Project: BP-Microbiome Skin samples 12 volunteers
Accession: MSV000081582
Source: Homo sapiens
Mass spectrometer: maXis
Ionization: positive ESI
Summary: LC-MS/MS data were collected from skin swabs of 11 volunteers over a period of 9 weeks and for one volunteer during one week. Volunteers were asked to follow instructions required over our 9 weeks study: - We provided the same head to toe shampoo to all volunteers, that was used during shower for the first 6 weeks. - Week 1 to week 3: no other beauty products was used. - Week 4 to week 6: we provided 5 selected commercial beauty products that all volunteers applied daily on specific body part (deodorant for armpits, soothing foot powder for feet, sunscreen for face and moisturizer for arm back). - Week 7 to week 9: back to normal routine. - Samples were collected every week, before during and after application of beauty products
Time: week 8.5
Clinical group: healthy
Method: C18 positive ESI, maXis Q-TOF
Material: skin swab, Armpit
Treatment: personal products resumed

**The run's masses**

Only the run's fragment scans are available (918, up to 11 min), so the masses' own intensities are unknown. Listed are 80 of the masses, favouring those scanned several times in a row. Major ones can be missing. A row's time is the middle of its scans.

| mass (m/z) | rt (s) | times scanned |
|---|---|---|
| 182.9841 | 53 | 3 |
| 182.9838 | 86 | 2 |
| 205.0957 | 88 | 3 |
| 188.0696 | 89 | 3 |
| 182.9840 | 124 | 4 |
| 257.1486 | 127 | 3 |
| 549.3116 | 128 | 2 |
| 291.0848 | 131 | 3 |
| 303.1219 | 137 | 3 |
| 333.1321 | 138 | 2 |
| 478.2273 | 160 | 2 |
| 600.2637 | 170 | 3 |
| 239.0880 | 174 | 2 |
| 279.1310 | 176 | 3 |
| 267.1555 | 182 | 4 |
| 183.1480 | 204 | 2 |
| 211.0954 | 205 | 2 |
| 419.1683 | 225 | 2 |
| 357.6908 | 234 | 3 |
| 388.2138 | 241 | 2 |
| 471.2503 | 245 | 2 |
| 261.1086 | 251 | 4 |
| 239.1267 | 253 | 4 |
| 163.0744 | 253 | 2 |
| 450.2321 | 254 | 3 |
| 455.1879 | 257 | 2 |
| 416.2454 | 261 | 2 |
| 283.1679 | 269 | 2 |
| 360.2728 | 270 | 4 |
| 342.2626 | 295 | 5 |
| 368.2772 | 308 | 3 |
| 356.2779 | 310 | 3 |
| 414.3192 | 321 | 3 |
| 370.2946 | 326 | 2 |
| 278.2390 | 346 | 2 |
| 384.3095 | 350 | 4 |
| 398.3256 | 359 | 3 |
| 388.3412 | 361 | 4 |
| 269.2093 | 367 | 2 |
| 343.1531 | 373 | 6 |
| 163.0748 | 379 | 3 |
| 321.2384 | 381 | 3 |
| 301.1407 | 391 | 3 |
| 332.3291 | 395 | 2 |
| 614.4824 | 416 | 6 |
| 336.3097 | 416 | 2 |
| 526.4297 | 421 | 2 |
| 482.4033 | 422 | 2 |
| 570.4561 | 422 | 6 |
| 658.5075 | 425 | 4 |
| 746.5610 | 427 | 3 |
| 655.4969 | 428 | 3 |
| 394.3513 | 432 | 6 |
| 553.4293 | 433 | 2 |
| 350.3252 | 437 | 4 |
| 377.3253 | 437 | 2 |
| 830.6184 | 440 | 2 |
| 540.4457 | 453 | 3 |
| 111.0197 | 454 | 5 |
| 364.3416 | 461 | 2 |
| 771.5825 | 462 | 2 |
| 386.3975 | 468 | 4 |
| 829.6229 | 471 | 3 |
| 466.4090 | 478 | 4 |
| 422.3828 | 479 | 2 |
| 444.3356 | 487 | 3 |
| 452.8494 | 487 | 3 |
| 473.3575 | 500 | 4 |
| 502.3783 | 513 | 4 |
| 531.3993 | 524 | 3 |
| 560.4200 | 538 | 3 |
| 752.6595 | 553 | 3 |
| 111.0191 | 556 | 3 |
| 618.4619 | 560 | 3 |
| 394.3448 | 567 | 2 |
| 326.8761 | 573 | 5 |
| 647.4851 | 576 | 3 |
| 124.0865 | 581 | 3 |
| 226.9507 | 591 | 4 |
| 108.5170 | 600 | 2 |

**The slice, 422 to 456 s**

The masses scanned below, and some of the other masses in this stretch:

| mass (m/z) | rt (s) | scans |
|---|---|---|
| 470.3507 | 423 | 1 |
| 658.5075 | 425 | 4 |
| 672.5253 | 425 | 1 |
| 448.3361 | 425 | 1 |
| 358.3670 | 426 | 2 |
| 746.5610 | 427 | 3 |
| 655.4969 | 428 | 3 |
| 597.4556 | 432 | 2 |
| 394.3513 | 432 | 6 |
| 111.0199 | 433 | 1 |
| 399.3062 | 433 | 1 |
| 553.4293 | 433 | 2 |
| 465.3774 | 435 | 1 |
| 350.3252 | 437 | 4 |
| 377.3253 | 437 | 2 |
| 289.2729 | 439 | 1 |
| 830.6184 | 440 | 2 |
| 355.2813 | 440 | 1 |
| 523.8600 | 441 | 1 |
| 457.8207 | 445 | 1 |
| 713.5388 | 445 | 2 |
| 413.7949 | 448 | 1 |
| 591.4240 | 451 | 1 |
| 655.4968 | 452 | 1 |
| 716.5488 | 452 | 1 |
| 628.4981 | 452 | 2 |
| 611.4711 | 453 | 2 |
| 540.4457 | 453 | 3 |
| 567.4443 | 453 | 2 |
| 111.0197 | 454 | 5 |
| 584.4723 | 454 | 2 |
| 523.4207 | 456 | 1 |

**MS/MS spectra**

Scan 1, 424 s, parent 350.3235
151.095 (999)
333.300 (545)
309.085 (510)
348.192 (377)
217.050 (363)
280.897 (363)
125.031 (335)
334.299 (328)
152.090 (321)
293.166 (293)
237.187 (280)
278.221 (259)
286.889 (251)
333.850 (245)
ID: Tentative composition C19H44NO4+. A better scan would help confirm this. Some main peaks are unassigned, so the spectrum may be mixed.

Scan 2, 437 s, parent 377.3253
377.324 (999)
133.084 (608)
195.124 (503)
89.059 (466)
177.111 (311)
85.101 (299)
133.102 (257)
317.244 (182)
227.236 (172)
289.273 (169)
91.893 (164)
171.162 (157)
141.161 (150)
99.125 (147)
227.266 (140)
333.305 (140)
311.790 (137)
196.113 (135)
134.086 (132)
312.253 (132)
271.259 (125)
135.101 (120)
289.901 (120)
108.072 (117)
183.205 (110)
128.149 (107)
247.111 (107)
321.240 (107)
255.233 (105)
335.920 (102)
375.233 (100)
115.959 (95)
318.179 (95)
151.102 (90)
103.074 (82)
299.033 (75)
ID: The ion is C21H45O5+. A better scan would help confirm this.

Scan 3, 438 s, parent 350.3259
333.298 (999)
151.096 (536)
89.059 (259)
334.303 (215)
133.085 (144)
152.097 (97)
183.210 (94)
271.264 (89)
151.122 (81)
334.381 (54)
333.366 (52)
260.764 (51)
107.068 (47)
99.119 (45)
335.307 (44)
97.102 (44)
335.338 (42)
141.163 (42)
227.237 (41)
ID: Tentative composition C19H44NO4+. A better scan would help confirm this.
Peak assignments: 97.102 = C7H13+ | 141.163 = C10H21+ | 151.096 = C6H15O4+ | 183.210 = C13H27+ | 271.264 = C17H35O2+ | 333.298 = C19H41O4+ loss of NH3
Candidates for C19H40O4 [M+NH4]+, with the chance of each: 2-[2-(2-tridecoxyethoxy)ethoxy]ethanol, CCCCCCCCCCCCCOCCOCCOCCO, p=28% | 2-[2-(2-tridecan-2-yloxyethoxy)ethoxy]ethanol, CCCCCCCCCCCC(C)OCCOCCOCCO, p=4% | none of these, p=68%

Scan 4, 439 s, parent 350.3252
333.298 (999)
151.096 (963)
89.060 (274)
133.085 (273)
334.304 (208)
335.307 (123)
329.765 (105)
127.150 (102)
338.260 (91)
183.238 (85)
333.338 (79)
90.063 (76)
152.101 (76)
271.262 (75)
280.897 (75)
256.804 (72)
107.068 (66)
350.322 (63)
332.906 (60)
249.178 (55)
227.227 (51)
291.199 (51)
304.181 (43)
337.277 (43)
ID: Tentatively 2-[2-(2-tridecoxyethoxy)ethoxy]ethanol, CCCCCCCCCCCCCOCCOCCOCCO or a related isomer (C19H40O4, [M+NH4]+). A better scan would help confirm this.
Peak assignments: 151.096 = C6H15O4+ | 271.262 = C17H35O2+ | 333.298 = C19H41O4+ loss of NH3 | 350.322 = precursor

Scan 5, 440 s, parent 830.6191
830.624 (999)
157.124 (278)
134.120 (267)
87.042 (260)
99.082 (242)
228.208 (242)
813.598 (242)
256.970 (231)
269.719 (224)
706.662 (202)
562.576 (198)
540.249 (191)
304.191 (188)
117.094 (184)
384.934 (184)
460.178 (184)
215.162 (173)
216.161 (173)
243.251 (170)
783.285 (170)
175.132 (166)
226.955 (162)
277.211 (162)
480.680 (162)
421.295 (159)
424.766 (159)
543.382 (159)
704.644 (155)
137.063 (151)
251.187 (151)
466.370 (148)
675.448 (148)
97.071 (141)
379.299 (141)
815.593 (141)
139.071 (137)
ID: Tentative composition C42H88NO14+. This spectrum alone may not be enough to confirm it.

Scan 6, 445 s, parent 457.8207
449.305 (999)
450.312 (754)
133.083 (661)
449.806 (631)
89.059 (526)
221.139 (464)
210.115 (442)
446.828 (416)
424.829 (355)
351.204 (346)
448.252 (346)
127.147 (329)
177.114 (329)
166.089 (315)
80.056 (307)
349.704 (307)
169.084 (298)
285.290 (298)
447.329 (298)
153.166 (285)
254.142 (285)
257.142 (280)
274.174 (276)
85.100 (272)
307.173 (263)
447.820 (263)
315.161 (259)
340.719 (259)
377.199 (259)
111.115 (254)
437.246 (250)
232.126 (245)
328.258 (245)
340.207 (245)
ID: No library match. No formula scored well. Small ions: 127.147 C9H19+, 89.059 C4H9O2+. Often a marker: 89.059 (polyethylene glycol unit); isomers are possible.

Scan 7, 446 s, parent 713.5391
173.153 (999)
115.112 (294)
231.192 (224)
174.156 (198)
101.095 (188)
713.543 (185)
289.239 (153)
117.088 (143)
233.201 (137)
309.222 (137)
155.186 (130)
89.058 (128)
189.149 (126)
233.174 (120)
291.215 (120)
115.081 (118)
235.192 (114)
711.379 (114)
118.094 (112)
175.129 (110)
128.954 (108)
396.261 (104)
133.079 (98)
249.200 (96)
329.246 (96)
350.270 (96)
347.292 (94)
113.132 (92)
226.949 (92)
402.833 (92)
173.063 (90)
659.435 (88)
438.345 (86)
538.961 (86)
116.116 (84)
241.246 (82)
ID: Tentative composition C37H77O12+.
Peak assignments: 89.058 = C4H9O2+ | 101.095 = C6H13O+ | 113.132 = C8H17+ | 115.112 = C7H15O+ | 173.153 = C10H21O2+ | 189.149 = C10H21O3+ | 233.174 = C12H25O4+ | 289.239 = C16H33O4+ | 291.215 = C15H31O5+ | 309.222 = C22H29O+ | 329.246 = C22H33O2+ | 347.292 = C23H39O2+ | 713.543 = precursor
Candidates for C37H76O12 [M+H]+, with the chance of each: CCCCOCC(C)OCC(C)OCC(C)OCC(C)OCC(C)OCC(C)OCC(C)OCC(C)OCC(C)OCC(C)OCC(C)O, p=20% | CCCCOCCCOCCCOCCCOCCCOCCCOCCCOCCCOCCCOCCCOCCCOCCCO, p=13% | CCCCOC(C)COC(C)COC(C)COC(C)COC(C)COC(C)COC(C)COC(C)COC(C)COC(C)COC(C)CO, p=9% | none of these, p=58%

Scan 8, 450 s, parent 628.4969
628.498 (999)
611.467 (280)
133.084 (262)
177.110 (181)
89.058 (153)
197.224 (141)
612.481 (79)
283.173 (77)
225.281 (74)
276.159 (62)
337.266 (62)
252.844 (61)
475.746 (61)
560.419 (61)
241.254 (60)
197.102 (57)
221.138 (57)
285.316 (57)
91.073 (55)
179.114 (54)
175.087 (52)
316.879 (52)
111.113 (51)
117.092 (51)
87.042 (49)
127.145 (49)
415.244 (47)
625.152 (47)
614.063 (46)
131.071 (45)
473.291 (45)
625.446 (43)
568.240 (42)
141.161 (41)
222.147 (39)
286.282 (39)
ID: Tentative composition C32H70NO10+. A better scan would help confirm this.

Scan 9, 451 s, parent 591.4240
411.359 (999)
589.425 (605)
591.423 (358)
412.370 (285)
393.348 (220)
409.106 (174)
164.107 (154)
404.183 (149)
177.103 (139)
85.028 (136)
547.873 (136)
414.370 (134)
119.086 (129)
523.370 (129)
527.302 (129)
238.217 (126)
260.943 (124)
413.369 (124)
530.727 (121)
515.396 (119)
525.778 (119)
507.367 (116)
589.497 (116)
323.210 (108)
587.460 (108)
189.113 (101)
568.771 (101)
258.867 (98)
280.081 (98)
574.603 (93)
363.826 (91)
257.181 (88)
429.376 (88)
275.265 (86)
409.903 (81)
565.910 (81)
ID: Tentative composition C35H59O7+.

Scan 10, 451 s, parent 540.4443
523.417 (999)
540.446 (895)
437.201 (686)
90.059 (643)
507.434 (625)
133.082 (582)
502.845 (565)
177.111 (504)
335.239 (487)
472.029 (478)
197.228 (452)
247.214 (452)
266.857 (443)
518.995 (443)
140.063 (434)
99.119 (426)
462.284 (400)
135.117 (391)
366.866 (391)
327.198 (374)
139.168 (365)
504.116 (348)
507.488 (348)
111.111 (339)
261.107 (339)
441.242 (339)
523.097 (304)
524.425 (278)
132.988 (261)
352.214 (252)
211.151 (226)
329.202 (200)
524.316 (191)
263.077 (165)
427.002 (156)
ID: Tentative composition C28H62NO8+. A better scan would help confirm this. Some main peaks are unassigned, so the spectrum may be mixed.

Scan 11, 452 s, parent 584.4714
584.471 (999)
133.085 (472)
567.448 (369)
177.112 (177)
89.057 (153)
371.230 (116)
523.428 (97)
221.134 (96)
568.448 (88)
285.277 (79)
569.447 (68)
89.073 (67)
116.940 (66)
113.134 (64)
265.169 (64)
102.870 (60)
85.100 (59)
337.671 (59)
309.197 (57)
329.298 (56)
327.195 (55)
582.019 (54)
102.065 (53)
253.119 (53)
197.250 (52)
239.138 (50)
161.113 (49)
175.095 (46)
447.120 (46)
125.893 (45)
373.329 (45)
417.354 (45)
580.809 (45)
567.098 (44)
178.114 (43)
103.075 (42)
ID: [M+NH4]+ of C30H62O9; probably CCCCCCCCCCCCCCOCCOCCOCCOCCOCCOCCOCCOCCO or a near isomer.
Peak assignments: 103.075 = C5H11O2+ | 113.134 = C8H17+ | 133.085 = C6H13O3+ | 177.112 = C8H17O4+ | 221.134 = C17H17+ | 285.277 = C18H37O2+ | 371.230 = C16H35O9+ | 567.448 = C30H63O9+ loss of NH3 | 584.471 = precursor

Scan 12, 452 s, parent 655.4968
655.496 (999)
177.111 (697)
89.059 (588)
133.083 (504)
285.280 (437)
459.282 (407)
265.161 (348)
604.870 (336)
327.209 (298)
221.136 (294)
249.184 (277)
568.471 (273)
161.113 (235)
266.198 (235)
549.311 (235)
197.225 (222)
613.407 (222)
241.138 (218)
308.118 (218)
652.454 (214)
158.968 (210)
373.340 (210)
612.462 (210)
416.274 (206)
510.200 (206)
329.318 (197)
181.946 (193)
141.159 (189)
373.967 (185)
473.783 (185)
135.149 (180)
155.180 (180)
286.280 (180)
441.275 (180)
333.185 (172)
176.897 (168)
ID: Tentative composition C34H71O11+. Some main peaks are unassigned, so the spectrum may be mixed.

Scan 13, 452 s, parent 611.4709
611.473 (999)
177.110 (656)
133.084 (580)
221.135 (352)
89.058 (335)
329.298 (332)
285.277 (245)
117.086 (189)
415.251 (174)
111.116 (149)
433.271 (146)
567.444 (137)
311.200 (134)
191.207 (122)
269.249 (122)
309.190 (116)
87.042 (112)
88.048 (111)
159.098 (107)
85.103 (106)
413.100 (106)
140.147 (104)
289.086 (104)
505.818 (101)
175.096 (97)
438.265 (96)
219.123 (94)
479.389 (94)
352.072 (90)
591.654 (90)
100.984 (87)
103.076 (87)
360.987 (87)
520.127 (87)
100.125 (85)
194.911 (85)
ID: Tentative composition C32H67O10+.

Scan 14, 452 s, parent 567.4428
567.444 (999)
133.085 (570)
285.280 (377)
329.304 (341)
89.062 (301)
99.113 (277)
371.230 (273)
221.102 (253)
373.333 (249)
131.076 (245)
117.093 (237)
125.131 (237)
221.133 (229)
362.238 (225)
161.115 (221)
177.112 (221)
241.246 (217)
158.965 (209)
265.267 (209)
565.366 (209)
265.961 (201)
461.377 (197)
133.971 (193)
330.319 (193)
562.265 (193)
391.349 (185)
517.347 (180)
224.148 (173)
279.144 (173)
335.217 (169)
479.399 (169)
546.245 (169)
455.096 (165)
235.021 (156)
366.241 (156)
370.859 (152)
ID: Appears at about the same time as scan 11, and together they fit one molecule, C30H62O9, as [M+NH4]+ there and [M+H]+ here. So this ion is probably C30H63O9+.

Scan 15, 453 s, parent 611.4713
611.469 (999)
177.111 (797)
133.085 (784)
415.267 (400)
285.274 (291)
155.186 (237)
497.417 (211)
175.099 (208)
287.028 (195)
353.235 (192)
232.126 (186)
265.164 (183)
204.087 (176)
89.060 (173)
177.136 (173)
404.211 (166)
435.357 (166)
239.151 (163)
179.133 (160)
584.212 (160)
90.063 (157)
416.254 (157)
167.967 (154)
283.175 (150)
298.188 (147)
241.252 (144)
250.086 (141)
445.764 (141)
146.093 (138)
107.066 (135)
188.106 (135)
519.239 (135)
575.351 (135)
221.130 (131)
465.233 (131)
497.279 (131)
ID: Tentative composition C32H67O10+. A better scan would help confirm this. Some main peaks are unassigned, so the spectrum may be mixed.

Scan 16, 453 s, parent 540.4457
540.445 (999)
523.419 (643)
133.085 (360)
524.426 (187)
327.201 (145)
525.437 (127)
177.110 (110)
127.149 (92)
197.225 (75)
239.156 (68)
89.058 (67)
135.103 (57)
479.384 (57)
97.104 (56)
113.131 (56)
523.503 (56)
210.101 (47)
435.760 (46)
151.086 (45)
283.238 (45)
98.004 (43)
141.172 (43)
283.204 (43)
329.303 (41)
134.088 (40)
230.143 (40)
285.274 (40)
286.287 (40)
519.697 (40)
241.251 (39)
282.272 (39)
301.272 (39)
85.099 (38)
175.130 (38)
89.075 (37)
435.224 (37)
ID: Tentative composition C28H62NO8+.
Peak assignments: 127.149 = C9H19+ | 197.225 = C14H29+ | 241.251 = C16H33O+ | 283.204 = C20H27O+ | 327.201 = C14H31O8+ | 523.419 = C28H59O8+ loss of NH3 | 540.445 = precursor
Candidates for C28H58O8 [M+NH4]+, with the chance of each: CCCCCCCCCCCCCCOCCOCCOCCOCCOCCOCCOCCO, p=38% | none of these, p=62%

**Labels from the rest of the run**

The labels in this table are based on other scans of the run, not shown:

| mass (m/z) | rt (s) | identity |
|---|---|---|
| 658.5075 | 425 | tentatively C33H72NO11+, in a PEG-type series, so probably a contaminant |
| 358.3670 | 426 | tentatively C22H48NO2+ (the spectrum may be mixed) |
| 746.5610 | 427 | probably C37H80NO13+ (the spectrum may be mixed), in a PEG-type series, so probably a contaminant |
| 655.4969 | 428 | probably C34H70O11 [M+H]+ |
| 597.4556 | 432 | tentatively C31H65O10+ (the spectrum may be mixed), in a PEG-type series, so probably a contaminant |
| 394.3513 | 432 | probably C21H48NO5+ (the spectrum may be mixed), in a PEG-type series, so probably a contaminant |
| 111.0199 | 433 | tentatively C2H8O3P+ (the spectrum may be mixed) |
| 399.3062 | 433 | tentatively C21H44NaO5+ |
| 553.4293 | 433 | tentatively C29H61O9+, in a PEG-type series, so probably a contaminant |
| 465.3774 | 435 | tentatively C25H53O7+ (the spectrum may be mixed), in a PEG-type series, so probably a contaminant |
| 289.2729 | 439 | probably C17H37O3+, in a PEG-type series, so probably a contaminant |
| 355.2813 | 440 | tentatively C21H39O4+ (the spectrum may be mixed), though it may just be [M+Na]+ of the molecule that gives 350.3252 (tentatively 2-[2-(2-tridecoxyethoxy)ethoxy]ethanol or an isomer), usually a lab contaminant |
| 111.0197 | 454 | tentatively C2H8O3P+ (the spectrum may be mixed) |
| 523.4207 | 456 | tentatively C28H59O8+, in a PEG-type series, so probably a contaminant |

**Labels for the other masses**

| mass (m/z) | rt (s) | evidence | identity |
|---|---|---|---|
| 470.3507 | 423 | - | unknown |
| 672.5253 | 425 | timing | probably [M+NH4]+ of the molecule that gives 655.4969 (C34H70O11) |
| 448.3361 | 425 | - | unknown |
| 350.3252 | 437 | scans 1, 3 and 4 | tentatively 2-[2-(2-tridecoxyethoxy)ethoxy]ethanol or an isomer, C19H40O4 [M+NH4]+, usually a lab contaminant |
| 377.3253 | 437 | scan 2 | probably C21H45O5+, in a PEG-type series, so probably a contaminant |
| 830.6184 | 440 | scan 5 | tentatively C42H88NO14+ |
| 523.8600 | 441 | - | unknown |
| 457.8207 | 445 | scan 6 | unknown |
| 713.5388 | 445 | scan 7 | tentatively C37H77O12+ |
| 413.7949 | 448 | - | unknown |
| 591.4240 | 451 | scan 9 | tentatively C35H59O7+ |
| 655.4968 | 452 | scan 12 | tentatively C34H71O11+ (the spectrum may be mixed), in a PEG-type series, so probably a contaminant |
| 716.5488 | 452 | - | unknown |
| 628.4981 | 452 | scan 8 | tentatively C32H70NO10+ |
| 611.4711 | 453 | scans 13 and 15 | tentatively C32H67O10+, in a PEG-type series, so probably a contaminant |
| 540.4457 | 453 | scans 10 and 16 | tentatively C28H62NO8+ (the spectrum may be mixed) |
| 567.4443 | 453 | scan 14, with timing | probably [M+H]+ of the molecule that gives 584.4723 (likely CCCCCCCCCCCCCCOCCOCCOCCOCCOCCOCCOCCOCCO or an isomer), usually a lab contaminant |
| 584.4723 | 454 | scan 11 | likely CCCCCCCCCCCCCCOCCOCCOCCOCCOCCOCCOCCOCCO or an isomer, C30H62O9 [M+NH4]+, usually a lab contaminant |

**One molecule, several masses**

- At 428 s, 2 masses probably come from one molecule, C34H70O11: 655.4969 [M+H]+ and 672.5253 [M+NH4]+.
- At 454 s, 2 masses probably come from one molecule, likely CCCCCCCCCCCCCCOCCOCCOCCOCCOCCOCCOCCOCCO or an isomer (C30H62O9), usually a lab contaminant: 584.4723 [M+NH4]+ and 567.4443 [M+H]+.